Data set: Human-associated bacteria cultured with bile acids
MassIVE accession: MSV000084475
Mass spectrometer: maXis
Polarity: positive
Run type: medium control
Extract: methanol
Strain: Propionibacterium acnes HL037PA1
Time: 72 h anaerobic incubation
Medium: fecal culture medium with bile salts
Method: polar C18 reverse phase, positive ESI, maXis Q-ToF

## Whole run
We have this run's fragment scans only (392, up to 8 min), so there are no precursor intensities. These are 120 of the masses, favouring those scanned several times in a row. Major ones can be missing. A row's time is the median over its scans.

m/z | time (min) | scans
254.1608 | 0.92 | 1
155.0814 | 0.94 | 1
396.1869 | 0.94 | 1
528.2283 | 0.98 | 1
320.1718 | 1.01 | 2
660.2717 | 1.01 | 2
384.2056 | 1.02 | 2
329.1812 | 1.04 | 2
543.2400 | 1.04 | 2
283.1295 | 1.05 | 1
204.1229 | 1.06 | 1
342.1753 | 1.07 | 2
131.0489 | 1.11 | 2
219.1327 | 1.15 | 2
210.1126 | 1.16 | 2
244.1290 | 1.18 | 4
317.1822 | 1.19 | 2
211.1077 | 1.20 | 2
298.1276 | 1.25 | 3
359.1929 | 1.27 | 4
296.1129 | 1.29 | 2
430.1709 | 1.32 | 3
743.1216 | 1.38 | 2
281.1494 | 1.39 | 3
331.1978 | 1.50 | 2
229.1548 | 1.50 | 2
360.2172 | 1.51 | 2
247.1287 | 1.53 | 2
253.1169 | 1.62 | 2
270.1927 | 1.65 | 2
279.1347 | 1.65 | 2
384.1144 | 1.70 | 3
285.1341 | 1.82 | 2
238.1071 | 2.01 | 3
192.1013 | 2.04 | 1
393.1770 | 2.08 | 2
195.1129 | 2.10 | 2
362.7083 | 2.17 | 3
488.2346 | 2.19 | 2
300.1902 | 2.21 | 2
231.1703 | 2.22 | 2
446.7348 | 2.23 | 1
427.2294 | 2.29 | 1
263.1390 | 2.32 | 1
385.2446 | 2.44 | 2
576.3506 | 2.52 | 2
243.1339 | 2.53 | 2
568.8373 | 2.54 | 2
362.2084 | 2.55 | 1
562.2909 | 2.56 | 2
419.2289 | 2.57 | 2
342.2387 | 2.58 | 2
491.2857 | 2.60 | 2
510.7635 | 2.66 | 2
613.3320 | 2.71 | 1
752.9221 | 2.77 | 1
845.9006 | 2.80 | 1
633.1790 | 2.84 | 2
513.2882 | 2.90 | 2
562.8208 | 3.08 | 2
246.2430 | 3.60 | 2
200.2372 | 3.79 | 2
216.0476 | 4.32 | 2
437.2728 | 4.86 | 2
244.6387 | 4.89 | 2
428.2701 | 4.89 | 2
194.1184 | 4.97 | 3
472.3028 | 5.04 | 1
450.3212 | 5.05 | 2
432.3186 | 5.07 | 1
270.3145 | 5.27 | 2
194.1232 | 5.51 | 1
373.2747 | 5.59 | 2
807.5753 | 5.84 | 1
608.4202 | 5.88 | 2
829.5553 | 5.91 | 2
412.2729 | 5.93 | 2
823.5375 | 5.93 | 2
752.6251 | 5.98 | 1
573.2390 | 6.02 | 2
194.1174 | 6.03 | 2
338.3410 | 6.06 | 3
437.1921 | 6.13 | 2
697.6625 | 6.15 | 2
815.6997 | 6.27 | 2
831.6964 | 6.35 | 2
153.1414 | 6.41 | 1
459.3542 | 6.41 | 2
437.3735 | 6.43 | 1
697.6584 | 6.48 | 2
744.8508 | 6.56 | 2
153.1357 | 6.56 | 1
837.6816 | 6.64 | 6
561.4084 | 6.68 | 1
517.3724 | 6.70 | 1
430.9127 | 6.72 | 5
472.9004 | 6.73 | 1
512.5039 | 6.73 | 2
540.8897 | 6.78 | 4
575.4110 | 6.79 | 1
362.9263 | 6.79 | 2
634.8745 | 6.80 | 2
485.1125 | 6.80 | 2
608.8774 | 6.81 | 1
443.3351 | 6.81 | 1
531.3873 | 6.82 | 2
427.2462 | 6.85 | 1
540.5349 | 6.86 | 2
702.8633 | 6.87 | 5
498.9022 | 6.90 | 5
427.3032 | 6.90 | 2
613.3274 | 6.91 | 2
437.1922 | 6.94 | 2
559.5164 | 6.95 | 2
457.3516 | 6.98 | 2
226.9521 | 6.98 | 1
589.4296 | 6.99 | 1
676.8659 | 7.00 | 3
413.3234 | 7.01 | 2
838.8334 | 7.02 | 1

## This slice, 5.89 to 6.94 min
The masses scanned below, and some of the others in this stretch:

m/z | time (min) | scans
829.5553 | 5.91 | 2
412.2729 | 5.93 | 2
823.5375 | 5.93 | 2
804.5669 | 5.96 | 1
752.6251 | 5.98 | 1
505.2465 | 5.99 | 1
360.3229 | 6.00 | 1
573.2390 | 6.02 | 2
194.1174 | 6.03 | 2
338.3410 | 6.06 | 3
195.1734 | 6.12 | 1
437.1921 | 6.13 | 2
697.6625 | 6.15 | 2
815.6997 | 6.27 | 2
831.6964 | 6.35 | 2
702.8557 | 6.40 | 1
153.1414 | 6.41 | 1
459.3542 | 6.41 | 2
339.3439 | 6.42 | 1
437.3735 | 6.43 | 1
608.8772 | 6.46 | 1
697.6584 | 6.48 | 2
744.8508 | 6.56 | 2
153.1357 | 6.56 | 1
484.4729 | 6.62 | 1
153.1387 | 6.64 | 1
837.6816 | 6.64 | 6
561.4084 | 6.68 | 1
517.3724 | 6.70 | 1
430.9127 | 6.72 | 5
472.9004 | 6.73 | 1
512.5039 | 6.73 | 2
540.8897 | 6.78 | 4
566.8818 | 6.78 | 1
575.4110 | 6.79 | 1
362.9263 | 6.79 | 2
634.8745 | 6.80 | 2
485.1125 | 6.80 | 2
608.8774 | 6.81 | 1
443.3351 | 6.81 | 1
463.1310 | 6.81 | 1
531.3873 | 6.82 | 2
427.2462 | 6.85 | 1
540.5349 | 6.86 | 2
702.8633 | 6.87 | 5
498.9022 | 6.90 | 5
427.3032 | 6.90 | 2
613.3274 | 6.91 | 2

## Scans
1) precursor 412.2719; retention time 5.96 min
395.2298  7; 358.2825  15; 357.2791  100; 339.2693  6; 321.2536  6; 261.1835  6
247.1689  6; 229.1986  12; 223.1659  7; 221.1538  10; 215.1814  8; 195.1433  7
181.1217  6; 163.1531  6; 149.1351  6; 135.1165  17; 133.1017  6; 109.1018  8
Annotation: Tentative composition C22H38NO6+. A better scan would help confirm this. Some main peaks are unassigned, so the spectrum may be mixed.

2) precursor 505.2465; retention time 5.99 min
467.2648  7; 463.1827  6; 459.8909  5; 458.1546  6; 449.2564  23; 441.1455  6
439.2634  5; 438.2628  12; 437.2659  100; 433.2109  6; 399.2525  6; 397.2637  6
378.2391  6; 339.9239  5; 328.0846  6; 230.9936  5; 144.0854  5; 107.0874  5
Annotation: Tentative composition C25H37N4O5S+. A better scan would help confirm this. Some main peaks are unassigned, so the spectrum may be mixed.

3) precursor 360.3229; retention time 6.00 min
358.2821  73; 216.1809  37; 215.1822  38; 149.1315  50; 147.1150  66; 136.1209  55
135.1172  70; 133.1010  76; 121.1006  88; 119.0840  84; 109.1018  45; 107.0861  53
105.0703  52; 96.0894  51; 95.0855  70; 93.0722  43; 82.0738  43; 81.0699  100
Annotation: Tentative composition C22H43NNaO+. This ion alone may not settle the call.

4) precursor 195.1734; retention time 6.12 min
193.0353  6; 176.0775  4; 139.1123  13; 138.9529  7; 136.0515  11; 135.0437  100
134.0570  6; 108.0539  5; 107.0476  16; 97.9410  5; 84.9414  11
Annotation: The ion is C13H23O+. A better scan would help confirm this. Some main peaks are unassigned, so the spectrum may be mixed.

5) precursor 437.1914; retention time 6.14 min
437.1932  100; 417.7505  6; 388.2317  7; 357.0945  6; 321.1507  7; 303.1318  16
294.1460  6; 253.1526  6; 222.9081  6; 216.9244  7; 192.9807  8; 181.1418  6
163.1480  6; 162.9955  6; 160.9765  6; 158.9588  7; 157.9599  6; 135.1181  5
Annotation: Tentative composition C24H30NaO6+. A better scan would help confirm this.

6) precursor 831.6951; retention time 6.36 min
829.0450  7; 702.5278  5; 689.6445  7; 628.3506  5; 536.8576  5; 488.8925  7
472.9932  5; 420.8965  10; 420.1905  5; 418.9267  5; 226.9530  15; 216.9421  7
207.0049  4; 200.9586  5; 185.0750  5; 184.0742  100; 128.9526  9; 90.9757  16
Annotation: Probably SM 42:1;O3, C47H95N2O7P, as [M+H]+.
Annotated peaks: 207.0049: C6H8O6P+ | 184.0742: C5H15NO4P+

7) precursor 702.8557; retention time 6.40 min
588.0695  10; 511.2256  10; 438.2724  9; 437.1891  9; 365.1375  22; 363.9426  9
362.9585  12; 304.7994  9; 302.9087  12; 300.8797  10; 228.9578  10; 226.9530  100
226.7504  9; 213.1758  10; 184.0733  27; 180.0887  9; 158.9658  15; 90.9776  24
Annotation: Likely salt cluster ion: C7H14O21P2Na9+. A better scan would help confirm this.

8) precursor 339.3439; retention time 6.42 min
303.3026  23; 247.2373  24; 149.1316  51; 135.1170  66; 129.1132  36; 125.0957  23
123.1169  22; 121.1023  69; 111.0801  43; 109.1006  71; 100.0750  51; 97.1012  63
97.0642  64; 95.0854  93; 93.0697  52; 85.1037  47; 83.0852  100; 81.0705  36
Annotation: Tentatively the lipid FA 22:1 amide (C22H43NO, [M+H]+). What was isolated is the M+1 isotope of that ion.

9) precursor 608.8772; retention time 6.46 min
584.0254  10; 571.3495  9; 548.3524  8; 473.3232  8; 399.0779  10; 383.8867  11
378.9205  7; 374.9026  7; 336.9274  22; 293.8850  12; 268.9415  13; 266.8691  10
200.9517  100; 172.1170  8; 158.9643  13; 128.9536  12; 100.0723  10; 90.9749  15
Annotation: Likely inorganic or metal-containing ion. A better scan would help confirm this.

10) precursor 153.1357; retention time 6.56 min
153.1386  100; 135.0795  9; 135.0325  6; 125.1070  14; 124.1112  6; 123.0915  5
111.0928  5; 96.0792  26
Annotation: Tentative composition C9H17N2+.

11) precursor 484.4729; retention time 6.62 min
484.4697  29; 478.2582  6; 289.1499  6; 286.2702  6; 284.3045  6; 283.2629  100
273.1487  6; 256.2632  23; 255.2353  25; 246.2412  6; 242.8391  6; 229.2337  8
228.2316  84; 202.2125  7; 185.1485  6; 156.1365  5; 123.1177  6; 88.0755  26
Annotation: Tentative composition C30H62NO3+.
Candidates for C30H61NO3 [M+H]+, with the chance of each: CCCCCCCCCCCCCCCC(=O)OCCN(CCO)CCCCCCCCCC (in silico): 0.10 | not listed: 0.90
Annotated peaks: 484.4697: precursor | 283.2629: C18H35O2+ | 256.2632: C16H34NO+ | 246.2412: C14H32NO2+ | 228.2316: C14H30NO+ | 123.1177: C9H15+ | 88.0755: C4H10NO+

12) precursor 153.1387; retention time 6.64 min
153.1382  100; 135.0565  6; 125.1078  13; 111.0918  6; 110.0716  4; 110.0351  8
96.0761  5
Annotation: The ion is C9H17N2+.

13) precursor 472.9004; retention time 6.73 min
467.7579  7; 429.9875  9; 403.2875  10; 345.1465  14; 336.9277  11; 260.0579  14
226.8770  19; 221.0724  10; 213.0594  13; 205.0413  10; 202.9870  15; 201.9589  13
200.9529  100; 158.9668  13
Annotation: Likely inorganic or metal-containing ion.

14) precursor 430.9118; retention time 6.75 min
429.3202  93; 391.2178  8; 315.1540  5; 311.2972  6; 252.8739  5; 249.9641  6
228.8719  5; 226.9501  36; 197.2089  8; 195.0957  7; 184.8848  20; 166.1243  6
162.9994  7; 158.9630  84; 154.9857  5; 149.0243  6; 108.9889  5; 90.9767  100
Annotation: Likely salt cluster ion.

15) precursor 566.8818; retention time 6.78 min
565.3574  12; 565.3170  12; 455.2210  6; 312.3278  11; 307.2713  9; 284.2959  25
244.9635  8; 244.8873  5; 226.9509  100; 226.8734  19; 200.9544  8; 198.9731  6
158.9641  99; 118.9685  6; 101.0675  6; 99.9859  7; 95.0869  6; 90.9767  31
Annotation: Likely inorganic or metal-containing ion.

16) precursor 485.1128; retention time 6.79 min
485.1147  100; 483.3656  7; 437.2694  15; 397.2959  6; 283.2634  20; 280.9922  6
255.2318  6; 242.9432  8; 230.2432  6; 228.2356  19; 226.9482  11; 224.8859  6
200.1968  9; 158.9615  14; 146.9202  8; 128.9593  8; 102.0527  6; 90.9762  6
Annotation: The ion is C23H21F3N2NaO3S+. This ion alone may not settle the call.

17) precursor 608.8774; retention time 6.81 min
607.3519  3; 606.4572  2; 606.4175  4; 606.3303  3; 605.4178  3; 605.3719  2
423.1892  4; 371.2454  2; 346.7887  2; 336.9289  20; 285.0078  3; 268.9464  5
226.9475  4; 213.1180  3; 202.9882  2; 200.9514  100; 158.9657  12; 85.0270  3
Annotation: Likely inorganic or metal-containing ion.

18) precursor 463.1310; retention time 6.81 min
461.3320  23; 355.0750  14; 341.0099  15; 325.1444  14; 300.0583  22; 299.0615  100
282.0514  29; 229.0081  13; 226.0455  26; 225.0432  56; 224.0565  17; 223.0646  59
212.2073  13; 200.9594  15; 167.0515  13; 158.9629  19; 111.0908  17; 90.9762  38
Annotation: Likely siloxane background ion.

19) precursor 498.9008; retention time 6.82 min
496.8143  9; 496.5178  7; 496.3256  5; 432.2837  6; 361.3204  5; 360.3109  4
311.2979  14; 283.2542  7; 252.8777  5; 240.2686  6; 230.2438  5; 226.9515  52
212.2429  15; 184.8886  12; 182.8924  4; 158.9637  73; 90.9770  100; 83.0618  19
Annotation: Likely salt cluster ion.

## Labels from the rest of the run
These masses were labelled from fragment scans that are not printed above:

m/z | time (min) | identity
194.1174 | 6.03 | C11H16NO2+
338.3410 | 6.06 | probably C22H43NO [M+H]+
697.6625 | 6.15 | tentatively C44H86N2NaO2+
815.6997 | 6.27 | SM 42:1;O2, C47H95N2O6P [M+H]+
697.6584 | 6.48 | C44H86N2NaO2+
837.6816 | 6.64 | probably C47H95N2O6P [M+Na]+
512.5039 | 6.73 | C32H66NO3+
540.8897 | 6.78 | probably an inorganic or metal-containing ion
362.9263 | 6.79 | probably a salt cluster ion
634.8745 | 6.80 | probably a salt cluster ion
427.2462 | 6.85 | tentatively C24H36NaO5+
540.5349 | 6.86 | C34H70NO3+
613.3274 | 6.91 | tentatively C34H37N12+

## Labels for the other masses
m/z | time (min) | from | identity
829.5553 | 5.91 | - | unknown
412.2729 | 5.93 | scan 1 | tentatively C22H38NO6+ (the spectrum may be mixed)
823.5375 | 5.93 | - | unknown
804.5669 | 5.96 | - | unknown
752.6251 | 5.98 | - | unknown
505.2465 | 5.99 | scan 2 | tentatively C25H37N4O5S+ (the spectrum may be mixed)
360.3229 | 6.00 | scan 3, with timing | probably [M+Na]+ of the molecule that gives 338.3410 (C22H43NO)
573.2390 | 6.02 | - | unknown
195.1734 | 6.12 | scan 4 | probably C13H23O+ (the spectrum may be mixed)
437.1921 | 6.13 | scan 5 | tentatively C24H30NaO6+
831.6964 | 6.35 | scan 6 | likely SM 42:1;O3, C47H95N2O7P [M+H]+
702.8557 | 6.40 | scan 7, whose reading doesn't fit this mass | unknown
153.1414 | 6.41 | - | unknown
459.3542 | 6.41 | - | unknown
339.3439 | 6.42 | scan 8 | perhaps an isotope peak of C22H44NO+
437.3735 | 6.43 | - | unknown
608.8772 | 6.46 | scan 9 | probably an inorganic or metal-containing ion
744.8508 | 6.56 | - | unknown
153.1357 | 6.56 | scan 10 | tentatively C9H17N2+
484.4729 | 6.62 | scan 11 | tentatively C30H62NO3+
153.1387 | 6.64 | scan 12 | probably C9H17N2+
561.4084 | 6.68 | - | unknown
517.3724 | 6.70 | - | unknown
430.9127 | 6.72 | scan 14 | probably a salt cluster ion
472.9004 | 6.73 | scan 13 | probably an inorganic or metal-containing ion
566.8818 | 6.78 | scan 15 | probably an inorganic or metal-containing ion
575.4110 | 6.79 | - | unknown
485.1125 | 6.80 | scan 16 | probably C23H21F3N2NaO3S+
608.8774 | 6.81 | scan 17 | probably an inorganic or metal-containing ion
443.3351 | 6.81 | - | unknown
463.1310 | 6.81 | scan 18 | probably a siloxane background ion
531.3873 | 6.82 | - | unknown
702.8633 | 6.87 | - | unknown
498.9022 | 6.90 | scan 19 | probably a salt cluster ion
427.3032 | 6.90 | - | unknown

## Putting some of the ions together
- At 6.06 min, 2 masses probably come from one molecule, C22H43NO: 338.3410 [M+H]+ and 360.3229 [M+Na]+.